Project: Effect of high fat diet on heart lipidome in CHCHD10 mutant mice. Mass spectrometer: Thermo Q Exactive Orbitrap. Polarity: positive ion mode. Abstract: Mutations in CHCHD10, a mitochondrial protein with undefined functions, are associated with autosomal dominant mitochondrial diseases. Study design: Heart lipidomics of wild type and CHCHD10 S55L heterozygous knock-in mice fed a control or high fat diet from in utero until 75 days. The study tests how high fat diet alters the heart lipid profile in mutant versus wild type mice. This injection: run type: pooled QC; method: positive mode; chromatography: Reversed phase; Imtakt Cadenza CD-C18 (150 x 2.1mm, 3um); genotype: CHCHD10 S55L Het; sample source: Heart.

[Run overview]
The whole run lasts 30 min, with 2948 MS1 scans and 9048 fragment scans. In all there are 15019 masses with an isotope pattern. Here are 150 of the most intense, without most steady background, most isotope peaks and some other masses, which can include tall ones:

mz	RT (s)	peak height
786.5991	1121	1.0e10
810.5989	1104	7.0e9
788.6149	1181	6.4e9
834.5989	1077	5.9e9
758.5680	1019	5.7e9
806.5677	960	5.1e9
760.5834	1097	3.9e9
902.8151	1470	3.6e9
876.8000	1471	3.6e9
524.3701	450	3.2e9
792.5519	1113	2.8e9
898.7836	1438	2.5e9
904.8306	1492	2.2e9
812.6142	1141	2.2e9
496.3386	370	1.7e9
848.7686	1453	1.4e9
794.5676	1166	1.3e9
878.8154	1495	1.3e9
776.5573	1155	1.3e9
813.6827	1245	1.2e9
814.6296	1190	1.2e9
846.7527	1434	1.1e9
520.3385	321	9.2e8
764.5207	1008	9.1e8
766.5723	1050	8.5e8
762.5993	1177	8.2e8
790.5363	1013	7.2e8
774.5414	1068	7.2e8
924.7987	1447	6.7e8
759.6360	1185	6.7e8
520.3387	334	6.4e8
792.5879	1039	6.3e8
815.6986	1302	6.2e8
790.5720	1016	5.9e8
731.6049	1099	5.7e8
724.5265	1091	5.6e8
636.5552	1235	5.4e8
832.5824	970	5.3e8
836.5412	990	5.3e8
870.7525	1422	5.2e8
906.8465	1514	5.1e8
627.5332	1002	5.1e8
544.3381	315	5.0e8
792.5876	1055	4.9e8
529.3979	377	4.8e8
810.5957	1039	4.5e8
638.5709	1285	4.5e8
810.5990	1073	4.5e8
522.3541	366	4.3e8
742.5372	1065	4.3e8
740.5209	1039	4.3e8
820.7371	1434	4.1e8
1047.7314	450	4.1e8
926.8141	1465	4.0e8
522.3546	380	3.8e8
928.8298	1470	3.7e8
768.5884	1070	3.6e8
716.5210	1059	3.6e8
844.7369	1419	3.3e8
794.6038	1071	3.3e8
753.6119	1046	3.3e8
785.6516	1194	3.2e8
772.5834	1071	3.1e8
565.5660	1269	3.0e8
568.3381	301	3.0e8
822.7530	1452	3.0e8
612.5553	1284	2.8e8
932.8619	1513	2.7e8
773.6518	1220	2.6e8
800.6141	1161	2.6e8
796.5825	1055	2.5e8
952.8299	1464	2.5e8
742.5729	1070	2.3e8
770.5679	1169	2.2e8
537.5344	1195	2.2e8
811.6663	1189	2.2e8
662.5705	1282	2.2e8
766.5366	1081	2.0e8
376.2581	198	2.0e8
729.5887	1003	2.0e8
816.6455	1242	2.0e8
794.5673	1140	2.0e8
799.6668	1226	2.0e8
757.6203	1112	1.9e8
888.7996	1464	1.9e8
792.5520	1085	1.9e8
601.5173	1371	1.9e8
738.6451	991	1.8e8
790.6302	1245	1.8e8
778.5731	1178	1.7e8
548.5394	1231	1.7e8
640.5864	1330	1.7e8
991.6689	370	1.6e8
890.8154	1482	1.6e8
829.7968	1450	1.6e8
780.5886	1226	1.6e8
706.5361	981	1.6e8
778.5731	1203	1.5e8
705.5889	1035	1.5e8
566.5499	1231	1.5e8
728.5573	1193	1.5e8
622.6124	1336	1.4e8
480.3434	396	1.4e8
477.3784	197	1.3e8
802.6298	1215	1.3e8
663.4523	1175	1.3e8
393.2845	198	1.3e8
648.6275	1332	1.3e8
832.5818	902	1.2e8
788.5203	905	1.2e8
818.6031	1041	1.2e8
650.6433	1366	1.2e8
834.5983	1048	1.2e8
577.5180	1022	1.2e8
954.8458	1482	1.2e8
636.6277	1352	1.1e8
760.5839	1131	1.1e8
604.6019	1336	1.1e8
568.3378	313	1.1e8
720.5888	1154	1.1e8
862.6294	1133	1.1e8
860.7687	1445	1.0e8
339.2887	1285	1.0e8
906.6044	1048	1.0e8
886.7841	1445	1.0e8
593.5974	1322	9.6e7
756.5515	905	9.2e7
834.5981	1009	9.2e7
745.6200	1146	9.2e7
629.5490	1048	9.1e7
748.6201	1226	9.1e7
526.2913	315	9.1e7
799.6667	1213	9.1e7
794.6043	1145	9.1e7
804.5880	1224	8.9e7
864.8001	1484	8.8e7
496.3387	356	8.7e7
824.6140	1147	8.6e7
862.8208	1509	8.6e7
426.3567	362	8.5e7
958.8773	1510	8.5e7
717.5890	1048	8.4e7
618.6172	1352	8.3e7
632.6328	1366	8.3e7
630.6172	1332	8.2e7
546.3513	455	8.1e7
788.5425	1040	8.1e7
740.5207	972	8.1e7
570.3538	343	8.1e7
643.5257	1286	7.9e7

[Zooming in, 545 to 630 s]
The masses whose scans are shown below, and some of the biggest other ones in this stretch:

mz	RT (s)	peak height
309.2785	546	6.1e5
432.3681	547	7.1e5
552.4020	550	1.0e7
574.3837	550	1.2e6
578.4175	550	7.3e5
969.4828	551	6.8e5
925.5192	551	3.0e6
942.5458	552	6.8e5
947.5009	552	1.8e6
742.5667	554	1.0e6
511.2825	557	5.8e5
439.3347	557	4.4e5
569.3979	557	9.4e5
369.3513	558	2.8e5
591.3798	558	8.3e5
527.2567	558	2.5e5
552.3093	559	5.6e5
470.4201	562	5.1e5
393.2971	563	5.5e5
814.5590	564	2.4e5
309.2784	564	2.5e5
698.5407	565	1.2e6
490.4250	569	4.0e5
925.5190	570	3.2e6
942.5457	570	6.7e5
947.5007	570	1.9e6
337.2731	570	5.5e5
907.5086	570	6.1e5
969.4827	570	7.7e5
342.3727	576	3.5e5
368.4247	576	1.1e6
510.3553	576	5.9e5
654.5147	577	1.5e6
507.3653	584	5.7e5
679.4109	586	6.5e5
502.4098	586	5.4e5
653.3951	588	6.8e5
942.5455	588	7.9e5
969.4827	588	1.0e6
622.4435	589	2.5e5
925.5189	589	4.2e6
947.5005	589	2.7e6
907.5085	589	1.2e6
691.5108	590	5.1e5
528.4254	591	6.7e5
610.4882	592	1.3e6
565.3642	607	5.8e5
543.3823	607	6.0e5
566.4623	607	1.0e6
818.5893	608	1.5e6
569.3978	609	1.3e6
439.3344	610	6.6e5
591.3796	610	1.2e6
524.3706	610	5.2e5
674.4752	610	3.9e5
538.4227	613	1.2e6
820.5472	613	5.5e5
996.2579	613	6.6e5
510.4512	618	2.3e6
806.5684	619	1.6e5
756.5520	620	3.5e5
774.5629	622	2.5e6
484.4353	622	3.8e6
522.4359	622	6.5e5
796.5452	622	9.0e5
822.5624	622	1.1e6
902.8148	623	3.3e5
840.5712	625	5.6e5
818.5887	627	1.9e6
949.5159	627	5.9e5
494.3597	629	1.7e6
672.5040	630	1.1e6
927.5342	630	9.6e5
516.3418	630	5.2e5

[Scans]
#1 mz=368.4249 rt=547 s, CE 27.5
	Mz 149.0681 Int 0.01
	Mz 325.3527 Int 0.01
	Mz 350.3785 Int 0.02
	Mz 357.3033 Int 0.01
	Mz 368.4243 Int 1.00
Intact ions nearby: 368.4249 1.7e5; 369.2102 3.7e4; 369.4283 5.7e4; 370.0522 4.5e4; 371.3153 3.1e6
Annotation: Ion formula probably C25H54N+.

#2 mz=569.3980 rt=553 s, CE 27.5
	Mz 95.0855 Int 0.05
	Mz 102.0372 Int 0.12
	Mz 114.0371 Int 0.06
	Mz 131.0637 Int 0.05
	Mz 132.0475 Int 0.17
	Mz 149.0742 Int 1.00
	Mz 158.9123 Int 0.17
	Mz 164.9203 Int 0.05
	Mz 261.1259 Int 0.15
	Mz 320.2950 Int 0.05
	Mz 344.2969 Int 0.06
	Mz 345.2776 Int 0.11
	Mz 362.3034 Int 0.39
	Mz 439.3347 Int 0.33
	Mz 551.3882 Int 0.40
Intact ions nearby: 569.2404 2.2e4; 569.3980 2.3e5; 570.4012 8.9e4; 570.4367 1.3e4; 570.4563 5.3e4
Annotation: Tentative formulas, best first: C31H57N2O5S+, score 0.10. Mass differences fit H2O to 551.3882.

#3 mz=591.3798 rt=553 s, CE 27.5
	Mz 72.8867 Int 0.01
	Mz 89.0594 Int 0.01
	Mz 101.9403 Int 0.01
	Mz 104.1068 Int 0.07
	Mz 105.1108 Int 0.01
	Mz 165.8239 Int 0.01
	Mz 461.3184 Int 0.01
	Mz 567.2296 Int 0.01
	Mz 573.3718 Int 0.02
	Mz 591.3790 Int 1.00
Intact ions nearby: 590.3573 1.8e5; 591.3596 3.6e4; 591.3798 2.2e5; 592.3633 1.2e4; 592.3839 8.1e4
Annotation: Small ions: 104.1068 C5H14NO+, 89.0594 C4H9O2+. Commonly read as 104.1068 (choline), 89.0594 (polyethylene glycol unit), though other structures fit.

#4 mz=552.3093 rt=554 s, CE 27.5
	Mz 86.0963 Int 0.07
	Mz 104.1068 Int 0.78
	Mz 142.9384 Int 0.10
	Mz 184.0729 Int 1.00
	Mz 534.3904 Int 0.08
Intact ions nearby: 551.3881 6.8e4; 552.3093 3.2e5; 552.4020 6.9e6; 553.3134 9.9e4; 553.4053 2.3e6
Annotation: Tentative formulas, best first: C29H47NO7P+, score 0.16. Small ions: 104.1068 C5H14NO+, 86.0963 C5H12N+. Commonly read as 104.1068 (choline), though other structures fit. The spectrum may be mixed.

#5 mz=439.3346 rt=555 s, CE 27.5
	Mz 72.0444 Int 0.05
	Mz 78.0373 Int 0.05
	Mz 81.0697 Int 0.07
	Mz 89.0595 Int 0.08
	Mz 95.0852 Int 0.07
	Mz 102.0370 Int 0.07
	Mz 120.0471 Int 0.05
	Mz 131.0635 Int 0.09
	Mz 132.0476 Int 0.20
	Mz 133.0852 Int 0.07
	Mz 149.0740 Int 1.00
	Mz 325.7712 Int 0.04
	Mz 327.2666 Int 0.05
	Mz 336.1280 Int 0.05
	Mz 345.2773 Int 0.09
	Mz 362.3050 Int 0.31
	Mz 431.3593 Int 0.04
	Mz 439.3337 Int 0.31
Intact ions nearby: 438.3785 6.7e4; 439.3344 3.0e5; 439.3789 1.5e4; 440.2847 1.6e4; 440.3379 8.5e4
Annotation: Tentative formulas, best first: C25H47N2O2S+, score 0.15. Small ions: 95.0852 C7H11+, 89.0595 C4H9O2+, 81.0697 C6H9+.

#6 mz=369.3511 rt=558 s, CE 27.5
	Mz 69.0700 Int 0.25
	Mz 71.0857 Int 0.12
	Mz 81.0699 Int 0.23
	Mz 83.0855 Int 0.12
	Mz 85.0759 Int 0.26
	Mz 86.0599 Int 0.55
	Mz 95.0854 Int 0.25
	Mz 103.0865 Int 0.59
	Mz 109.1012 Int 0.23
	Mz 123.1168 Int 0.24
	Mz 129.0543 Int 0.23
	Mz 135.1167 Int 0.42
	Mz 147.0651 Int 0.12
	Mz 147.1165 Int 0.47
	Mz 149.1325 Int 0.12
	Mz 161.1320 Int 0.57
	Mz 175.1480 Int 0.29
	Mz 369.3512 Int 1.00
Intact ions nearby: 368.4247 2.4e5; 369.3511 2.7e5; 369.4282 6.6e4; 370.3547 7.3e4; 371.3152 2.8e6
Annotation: Ion formula probably C27H45+.
Assigned peaks:
- 369.3512: C27H45+ (precursor)
- 175.1480: C13H19+
- 161.1320: C12H17+
- 149.1325: C11H17+
- 147.1165: C11H15+
- 135.1167: C10H15+
- 123.1168: C9H15+
- 109.1012: C8H13+
- 95.0854: C7H11+
- 83.0855: C6H11+
- 81.0699: C6H9+
- 71.0857: C5H11+
- 69.0700: C5H9+

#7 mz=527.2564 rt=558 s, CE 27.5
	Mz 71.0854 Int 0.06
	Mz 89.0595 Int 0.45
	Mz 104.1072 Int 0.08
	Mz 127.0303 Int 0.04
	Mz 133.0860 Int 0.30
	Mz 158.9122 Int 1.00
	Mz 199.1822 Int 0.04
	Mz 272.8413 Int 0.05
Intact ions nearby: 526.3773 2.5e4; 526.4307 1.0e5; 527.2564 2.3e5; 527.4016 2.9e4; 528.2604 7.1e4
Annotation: Small ions: 133.0860 C6H13O3+, 104.1072 C5H14NO+, 89.0595 C4H9O2+, 71.0854 C5H11+. Commonly read as 133.0860 (polyethylene glycol unit), 89.0595 (polyethylene glycol unit), though other structures fit.

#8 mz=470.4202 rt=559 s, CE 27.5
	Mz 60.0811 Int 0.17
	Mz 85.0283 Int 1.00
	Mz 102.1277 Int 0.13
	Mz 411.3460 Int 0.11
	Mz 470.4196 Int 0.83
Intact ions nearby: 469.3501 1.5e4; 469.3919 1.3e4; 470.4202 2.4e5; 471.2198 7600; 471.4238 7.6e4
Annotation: acylcarnitine; CAR 21:0; C28H55NO4; [M+H]+.
Assigned peaks:
- 470.4196: C28H56NO4+ (precursor)
- 411.3460: C25H47O4+
- 102.1277: C6H16N+
- 85.0283: C4H5O2+
- 60.0811: C3H10N+

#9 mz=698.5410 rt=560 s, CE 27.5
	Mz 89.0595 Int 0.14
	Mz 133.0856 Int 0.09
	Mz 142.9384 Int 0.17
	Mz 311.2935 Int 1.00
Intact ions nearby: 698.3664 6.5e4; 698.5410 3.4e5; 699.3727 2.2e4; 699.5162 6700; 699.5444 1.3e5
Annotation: Likely formula C36H72O11 ([M+NH4]+, ion C36H76NO11+).
Ranked candidates for C36H72O11 [M+NH4]+:
- CCCCCCCCCCCCCCCCCC(=O)OCCOCCOCCOCCOCCOCCOCCOCCOCCO, p=49%
- something else, p=51%
Assigned peaks:
- 311.2935: C20H39O2+
- 133.0856: C6H13O3+
- 89.0595: C4H9O2+

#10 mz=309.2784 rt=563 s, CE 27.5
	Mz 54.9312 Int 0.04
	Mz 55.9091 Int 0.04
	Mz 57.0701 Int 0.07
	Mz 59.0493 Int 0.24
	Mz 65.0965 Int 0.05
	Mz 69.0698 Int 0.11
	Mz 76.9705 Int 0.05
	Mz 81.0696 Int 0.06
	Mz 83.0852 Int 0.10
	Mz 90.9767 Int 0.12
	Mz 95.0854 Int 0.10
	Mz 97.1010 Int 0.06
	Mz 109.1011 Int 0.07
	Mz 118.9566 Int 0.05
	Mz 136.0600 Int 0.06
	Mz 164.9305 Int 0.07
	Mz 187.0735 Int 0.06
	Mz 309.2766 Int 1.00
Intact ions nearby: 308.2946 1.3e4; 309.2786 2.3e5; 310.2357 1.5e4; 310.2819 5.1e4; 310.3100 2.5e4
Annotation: Composition C20H37O2+; not identified further.
Assigned peaks:
- 309.2766: C20H37O2+ (precursor)
- 109.1011: C8H13+
- 97.1010: C7H13+
- 95.0854: C7H11+
- 83.0852: C6H11+
- 81.0696: C6H9+
- 69.0698: C5H9+
- 59.0493: C3H7O+
- 57.0701: C4H9+

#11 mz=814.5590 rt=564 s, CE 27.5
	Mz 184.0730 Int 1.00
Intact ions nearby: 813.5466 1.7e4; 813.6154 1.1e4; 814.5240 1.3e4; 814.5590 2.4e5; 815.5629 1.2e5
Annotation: Ion formula probably C44H81NO10P+.
Ranked candidates for C44H82NO11P [M+H-H2O]+:
- p-isopgf2-pc, CCCCCCCCCCCCCCCC(=O)OCC(COP(=O)([O-])OCC[N+](C)(C)C)OC(=O)CCCC=CCC1C(O)CC(O)C1C=CC(O)CCCCC, p=17%
- something else, p=83%

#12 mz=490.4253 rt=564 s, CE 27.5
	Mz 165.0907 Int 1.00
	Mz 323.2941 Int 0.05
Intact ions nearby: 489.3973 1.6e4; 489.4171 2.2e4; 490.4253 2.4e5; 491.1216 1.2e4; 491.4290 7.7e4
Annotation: Composition C31H56NO3+; not identified further. Likely class: Prenol lipids.
Assigned peaks:
- 323.2941: C21H39O2+
- 165.0907: C10H13O2+

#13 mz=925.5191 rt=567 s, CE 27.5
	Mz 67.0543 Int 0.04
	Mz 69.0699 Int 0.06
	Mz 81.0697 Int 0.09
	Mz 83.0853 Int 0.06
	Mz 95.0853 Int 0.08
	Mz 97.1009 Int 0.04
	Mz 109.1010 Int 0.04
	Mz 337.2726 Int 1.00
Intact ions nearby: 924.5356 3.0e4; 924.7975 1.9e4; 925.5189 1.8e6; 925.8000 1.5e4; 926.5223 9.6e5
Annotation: [M+H]+ of C45H82O15P2; a weak lead is CCCCCC=CCC=CCCCCCCCC(=O)OCC(O)COP(=O)(O)OCC(O)COP(=O)(O)OCC(O)COC(=O)CCCCCCCC=CCC=CCCCCC or something close to it.
Assigned peaks:
- 337.2726: C21H37O3+
- 109.1010: C8H13+
- 97.1009: C7H13+
- 95.0853: C7H11+
- 83.0853: C6H11+
- 81.0697: C6H9+
- 69.0699: C5H9+
- 67.0543: C5H7+

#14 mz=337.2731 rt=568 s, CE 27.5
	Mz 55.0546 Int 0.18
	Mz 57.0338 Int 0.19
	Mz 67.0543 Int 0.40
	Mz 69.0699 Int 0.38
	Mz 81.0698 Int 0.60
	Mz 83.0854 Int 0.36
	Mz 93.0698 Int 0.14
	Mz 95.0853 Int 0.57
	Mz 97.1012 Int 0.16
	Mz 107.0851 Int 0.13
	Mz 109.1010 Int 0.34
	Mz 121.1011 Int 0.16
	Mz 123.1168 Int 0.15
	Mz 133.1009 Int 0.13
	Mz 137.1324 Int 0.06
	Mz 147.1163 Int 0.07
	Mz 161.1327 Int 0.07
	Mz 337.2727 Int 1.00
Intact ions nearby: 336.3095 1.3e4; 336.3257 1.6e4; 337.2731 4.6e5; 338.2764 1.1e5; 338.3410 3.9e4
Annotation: Comes out with scan 13, whose fragments include this mass, so it may be a piece formed before the scan. Going by this scan only: Composition C21H37O3+; not identified further.
Assigned peaks:
- 337.2727: C21H37O3+ (precursor)
- 161.1327: C12H17+
- 147.1163: C11H15+
- 137.1324: C10H17+
- 133.1009: C10H13+
- 123.1168: C9H15+
- 121.1011: C9H13+
- 109.1010: C8H13+
- 107.0851: C8H11+
- 97.1012: C7H13+
- 95.0853: C7H11+
- 93.0698: C7H9+
- 83.0854: C6H11+
- 81.0698: C6H9+
- 69.0699: C5H9+
- 67.0543: C5H7+
- 57.0338: C3H5O+
- 55.0546: C4H7+

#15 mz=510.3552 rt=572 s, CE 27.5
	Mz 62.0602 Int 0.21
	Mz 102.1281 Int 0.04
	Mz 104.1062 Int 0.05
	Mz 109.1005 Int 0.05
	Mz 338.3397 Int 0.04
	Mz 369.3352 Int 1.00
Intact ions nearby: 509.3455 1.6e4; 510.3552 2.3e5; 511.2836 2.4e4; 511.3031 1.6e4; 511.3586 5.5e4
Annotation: Fragments are those of a lysophosphatidylethanolamine. Mass fits LPE 20:0, C25H52NO7P, as [M+H]+.
Assigned peaks:
- 369.3352: C23H45O3+
- 109.1005: C8H13+
- 102.1281: C6H16N+
- 62.0602: C2H8NO+

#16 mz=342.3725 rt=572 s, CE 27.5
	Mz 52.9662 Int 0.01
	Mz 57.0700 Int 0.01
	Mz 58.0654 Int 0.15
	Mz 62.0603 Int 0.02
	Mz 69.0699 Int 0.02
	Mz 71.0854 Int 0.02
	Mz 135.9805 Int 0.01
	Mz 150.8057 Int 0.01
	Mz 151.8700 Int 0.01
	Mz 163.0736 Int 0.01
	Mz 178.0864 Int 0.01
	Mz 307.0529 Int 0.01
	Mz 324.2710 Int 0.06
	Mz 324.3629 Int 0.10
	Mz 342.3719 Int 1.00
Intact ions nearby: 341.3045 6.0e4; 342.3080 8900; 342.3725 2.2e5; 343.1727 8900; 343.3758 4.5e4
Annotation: Composition C22H48NO+; not identified further. Likely class: Organonitrogen compounds.
Assigned peaks:
- 342.3719: C22H48NO+ (precursor)
- 324.3629: C22H46N+
- 71.0854: C5H11+
- 69.0699: C5H9+
- 62.0603: C2H8NO+
- 58.0654: C3H8N+
- 57.0700: C4H9+

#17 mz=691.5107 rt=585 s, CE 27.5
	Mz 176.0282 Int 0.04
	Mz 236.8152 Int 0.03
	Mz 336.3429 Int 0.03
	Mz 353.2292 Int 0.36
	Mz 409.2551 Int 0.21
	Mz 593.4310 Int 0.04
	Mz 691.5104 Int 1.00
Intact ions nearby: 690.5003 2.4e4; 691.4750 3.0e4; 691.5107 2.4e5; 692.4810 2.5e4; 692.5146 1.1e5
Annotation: Unassigned.

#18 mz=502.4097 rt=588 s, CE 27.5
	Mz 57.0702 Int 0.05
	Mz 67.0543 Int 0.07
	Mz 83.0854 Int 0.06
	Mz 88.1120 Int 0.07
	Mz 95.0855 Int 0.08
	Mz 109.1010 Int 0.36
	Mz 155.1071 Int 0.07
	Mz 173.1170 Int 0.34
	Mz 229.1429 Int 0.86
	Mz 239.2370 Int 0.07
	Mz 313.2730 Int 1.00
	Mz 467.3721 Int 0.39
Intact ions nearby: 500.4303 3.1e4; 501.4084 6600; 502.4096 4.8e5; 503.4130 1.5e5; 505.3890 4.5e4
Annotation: Composition C28H56NO6+; not identified further.
Assigned peaks:
- 467.3721: C28H51O5+
- 313.2730: C19H37O3+
- 239.2370: C16H31O+
- 229.1429: C12H21O4+
- 173.1170: C9H17O3+
- 155.1071: C9H15O2+
- 109.1010: C8H13+
- 95.0855: C7H11+
- 83.0854: C6H11+
- 67.0543: C5H7+
- 57.0702: C4H9+

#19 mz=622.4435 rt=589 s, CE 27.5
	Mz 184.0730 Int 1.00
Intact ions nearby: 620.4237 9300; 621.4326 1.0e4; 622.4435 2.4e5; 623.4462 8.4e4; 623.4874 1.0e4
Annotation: Composition C32H65NO8P+; not identified further. Likely class: Glycerophospholipids.

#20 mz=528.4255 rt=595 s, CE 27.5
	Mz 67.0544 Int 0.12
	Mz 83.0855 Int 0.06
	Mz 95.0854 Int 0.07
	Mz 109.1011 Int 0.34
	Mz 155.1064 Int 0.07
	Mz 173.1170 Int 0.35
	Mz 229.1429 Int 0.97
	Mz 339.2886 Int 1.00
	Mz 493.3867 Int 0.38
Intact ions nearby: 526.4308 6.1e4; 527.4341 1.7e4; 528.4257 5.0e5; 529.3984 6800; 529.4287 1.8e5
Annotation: Likely formula C30H54O6 ([M+NH4]+, ion C30H58NO6+).
Assigned peaks:
- 493.3867: C30H53O5+
- 339.2886: C21H39O3+
- 229.1429: C12H21O4+
- 173.1170: C9H17O3+
- 155.1064: C9H15O2+
- 109.1011: C8H13+
- 95.0854: C7H11+
- 83.0855: C6H11+
- 67.0544: C5H7+

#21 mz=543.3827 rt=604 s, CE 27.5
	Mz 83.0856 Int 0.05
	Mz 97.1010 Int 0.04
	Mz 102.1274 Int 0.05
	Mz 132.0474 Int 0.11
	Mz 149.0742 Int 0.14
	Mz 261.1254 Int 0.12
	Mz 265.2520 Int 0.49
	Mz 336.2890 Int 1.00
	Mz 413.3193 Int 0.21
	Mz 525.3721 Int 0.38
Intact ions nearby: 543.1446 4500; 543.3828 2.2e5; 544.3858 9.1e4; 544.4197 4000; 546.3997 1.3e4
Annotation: Likely formula C29H54N2O5S ([M+H]+, ion C29H55N2O5S+).
Ranked candidates for C29H54N2O5S [M+H]+:
- CCCCCCCCC=CCCCCCCCC(=O)SCCNC(=O)CCNC(=O)C(O)C(C)(C)CO (in silico), p=17%
- something else, p=83%
Assigned peaks:
- 525.3721: C29H53N2O4S+
- 413.3193: C23H45N2O2S+
- 336.2890: C21H38NO2+
- 265.2520: C18H33O+
- 261.1254: C11H21N2O3S+
- 149.0742: C5H13N2OS+
- 132.0474: C5H10NOS+
- 102.1274: C6H16N+
- 97.1010: C7H13+
- 83.0856: C6H11+

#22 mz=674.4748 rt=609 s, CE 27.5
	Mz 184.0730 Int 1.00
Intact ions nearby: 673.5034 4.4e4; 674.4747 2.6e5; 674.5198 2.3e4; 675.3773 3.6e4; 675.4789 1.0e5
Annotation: [M+H]+ of PC 28:2, C36H68NO8P.

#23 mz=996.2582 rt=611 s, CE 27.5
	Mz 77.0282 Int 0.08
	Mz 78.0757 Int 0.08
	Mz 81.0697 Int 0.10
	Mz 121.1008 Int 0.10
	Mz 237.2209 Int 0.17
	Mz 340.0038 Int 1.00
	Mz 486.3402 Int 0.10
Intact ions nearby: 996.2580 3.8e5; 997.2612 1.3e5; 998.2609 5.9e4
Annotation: Small ions: 121.1008 C9H13+, 81.0697 C6H9+.

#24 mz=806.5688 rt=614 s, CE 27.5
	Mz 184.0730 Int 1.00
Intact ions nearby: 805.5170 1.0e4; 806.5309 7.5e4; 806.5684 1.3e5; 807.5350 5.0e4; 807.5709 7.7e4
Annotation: PC 38:6, C46H80NO8P, [M+H]+; phosphatidylcholine by its class-specific fragments.

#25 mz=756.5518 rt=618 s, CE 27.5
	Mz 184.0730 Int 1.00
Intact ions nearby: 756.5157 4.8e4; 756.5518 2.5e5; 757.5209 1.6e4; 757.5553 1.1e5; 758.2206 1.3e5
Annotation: Likely formula C42H78NO8P ([M+H]+, ion C42H79NO8P+).

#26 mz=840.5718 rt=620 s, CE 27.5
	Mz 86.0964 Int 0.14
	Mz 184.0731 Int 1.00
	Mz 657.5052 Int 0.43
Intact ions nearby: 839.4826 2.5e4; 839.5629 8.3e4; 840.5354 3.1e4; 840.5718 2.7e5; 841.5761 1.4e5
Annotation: Ion formula probably C44H84NNaO10P+. Likely class: Glycerophospholipids. Another ion of the same compound would help confirm this.
Assigned peaks:
- 86.0964: C5H12N+

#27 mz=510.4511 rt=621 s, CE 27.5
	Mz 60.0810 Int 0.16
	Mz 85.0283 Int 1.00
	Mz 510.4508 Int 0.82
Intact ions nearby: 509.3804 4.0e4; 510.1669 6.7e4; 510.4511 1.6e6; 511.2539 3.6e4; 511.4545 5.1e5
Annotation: Level 3: CAR 24:1 | C31H59NO4 | [M+H]+.
Assigned peaks:
- 510.4508: C31H60NO4+ (precursor)
- 85.0283: C4H5O2+
- 60.0810: C3H10N+

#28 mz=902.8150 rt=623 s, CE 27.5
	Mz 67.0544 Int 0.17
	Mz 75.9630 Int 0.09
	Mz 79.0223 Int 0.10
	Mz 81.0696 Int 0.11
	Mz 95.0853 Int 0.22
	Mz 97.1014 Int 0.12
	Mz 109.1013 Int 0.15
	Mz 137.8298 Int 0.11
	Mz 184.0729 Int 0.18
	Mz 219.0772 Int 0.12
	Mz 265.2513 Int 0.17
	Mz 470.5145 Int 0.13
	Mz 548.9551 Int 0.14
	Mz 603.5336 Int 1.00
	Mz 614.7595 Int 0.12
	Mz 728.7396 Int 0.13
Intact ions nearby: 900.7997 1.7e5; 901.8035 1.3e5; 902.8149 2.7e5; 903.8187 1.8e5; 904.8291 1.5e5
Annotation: [M+NH4]+ of TG 54:3, C57H104O6 (rule-based lipid annotation). Sum composition; the individual chains are not resolved.
Assigned peaks:
- 603.5336: C39H71O4+
- 265.2513: C18H33O+
- 109.1013: C8H13+
- 97.1014: C7H13+
- 95.0853: C7H11+
- 81.0696: C6H9+
- 67.0544: C5H7+

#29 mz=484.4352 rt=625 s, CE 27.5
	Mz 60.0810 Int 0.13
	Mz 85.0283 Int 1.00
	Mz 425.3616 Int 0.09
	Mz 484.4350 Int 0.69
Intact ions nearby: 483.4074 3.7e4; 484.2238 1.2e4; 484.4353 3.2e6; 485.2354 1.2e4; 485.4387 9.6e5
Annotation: CAR 22:0, C29H57NO4, [M+H]+; acylcarnitine by its class-specific fragments.
Assigned peaks:
- 484.4350: C29H58NO4+ (precursor)
- 425.3616: C26H49O4+
- 85.0283: C4H5O2+
- 60.0810: C3H10N+

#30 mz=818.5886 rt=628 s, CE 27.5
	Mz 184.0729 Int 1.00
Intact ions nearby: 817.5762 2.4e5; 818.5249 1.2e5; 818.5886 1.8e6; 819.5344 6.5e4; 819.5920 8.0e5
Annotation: Likely the lipid PC 36:2;O2 (C44H84NO10P, [M+H]+).

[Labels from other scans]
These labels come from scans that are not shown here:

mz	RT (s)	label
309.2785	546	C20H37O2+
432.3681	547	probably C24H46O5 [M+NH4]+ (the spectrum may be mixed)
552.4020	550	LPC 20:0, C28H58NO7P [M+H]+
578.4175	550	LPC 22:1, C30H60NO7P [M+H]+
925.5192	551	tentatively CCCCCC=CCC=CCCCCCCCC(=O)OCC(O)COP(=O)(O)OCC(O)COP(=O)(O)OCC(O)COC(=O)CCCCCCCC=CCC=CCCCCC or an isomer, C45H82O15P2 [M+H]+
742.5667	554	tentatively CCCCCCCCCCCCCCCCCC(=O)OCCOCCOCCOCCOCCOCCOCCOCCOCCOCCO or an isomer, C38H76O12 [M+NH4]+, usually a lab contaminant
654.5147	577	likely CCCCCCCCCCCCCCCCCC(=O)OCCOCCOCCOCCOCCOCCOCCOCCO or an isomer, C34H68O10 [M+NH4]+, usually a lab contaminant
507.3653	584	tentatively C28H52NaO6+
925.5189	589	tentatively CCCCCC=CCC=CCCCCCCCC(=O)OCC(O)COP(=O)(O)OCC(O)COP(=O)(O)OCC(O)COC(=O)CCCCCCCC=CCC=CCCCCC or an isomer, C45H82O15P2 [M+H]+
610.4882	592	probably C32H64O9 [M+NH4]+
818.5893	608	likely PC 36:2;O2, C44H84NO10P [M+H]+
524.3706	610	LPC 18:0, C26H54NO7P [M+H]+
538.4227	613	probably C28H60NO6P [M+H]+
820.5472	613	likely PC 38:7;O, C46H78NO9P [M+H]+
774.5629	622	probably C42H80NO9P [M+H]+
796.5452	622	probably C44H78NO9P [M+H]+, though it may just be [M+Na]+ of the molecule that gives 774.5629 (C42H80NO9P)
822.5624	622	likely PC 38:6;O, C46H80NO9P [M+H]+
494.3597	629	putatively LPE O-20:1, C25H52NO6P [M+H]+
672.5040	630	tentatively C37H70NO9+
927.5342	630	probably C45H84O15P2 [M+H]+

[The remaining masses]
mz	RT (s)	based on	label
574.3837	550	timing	probably [M+Na]+ of the molecule that gives 552.4020 (LPC 20:0)
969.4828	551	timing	probably [M+2Na-H]+ of the molecule that gives 925.5192 (C45H82O15P2)
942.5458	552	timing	probably [M+NH4]+ of the molecule that gives 925.5192 (C45H82O15P2)
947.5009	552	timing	probably [M+Na]+ of the molecule that gives 925.5192 (C45H82O15P2)
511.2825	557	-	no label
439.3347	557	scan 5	no label
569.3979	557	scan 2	no label
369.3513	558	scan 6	tentatively C27H45+
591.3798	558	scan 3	no label
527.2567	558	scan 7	no label
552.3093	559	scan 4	no label
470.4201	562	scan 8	CAR 21:0, C28H55NO4 [M+H]+
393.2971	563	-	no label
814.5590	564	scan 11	tentatively C44H81NO10P+
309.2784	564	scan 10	C20H37O2+
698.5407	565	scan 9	probably C36H72O11 [M+NH4]+
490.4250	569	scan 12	C31H56NO3+
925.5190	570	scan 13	tentatively CCCCCC=CCC=CCCCCCCCC(=O)OCC(O)COP(=O)(O)OCC(O)COP(=O)(O)OCC(O)COC(=O)CCCCCCCC=CCC=CCCCCC or an isomer, C45H82O15P2 [M+H]+
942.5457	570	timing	probably [M+NH4]+ of the molecule that gives 925.5190 (C45H82O15P2)
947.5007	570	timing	probably [M+Na]+ of the molecule that gives 925.5190 (C45H82O15P2)
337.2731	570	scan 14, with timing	C21H37O3+, probably an in-source fragment of the molecule that gives 925.5190 (C45H82O15P2)
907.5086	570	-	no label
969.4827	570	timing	probably [M+2Na-H]+ of the molecule that gives 925.5190 (C45H82O15P2)
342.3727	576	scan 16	C22H48NO+
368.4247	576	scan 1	tentatively C25H54N+
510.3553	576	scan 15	LPE 20:0, C25H52NO7P [M+H]+
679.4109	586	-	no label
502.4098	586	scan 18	C28H56NO6+
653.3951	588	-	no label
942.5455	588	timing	probably [M+NH4]+ of the molecule that gives 925.5189 (C45H82O15P2)
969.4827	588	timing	probably [M+2Na-H]+ of the molecule that gives 925.5189 (C45H82O15P2)
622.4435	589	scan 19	C32H65NO8P+
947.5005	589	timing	probably [M+Na]+ of the molecule that gives 925.5189 (C45H82O15P2)
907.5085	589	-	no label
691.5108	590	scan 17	no label
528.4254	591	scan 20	probably C30H54O6 [M+NH4]+
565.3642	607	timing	probably [M+Na]+ of the molecule that gives 543.3823 (C29H54N2O5S)
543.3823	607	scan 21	probably C29H54N2O5S [M+H]+
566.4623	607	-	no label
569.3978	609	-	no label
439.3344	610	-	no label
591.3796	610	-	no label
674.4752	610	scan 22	PC 28:2, C36H68NO8P [M+H]+
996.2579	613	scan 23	no label
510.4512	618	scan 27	CAR 24:1, C31H59NO4 [M+H]+
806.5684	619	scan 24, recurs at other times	PC 38:6, C46H80NO8P [M+H]+ (perhaps background, or a peak's tail)
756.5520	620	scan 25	probably C42H78NO8P [M+H]+
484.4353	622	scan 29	CAR 22:0, C29H57NO4 [M+H]+
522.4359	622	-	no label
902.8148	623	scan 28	TG 54:3, C57H104O6 [M+NH4]+
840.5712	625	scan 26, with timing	probably [M+Na]+ of the molecule that gives 818.5887 (likely PC 36:2;O2)
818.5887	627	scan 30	likely PC 36:2;O2, C44H84NO10P [M+H]+
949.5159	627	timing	probably [M+Na]+ of the molecule that gives 927.5342 (C45H84O15P2)
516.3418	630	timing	probably [M+Na]+ of the molecule that gives 494.3597 (putatively LPE O-20:1)

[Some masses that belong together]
- At 550 s, 2 masses probably come from one molecule, LPC 20:0 (C28H58NO7P): 552.4020 [M+H]+ and 574.3837 [M+Na]+.
- At 551 s, 4 masses probably come from one molecule, tentatively CCCCCC=CCC=CCCCCCCCC(=O)OCC(O)COP(=O)(O)OCC(O)COP(=O)(O)OCC(O)COC(=O)CCCCCCCC=CCC=CCCCCC or an isomer (C45H82O15P2): 925.5192 [M+H]+, 947.5009 [M+Na]+, 942.5458 [M+NH4]+ and 969.4828 [M+2Na-H]+.
- At 570 s, 5 masses probably come from one molecule, tentatively CCCCCC=CCC=CCCCCCCCC(=O)OCC(O)COP(=O)(O)OCC(O)COP(=O)(O)OCC(O)COC(=O)CCCCCCCC=CCC=CCCCCC or an isomer (C45H82O15P2): 925.5190 [M+H]+, 947.5007 [M+Na]+, 942.5457 [M+NH4]+, 969.4827 [M+2Na-H]+ and 337.2731 fragment.
- At 589 s, 4 masses probably come from one molecule, tentatively CCCCCC=CCC=CCCCCCCCC(=O)OCC(O)COP(=O)(O)OCC(O)COP(=O)(O)OCC(O)COC(=O)CCCCCCCC=CCC=CCCCCC or an isomer (C45H82O15P2): 925.5189 [M+H]+, 947.5005 [M+Na]+, 942.5455 [M+NH4]+ and 969.4827 [M+2Na-H]+.
- At 607 s, 2 masses probably come from one molecule, C29H54N2O5S: 543.3823 [M+H]+ and 565.3642 [M+Na]+.
- At 627 s, 2 masses probably come from one molecule, likely PC 36:2;O2 (C44H84NO10P): 818.5887 [M+H]+ and 840.5712 [M+Na]+.
- At 629 s, 2 masses probably come from one molecule, putatively LPE O-20:1 (C25H52NO6P): 494.3597 [M+H]+ and 516.3418 [M+Na]+.
- At 630 s, 2 masses probably come from one molecule, C45H84O15P2: 927.5342 [M+H]+ and 949.5159 [M+Na]+.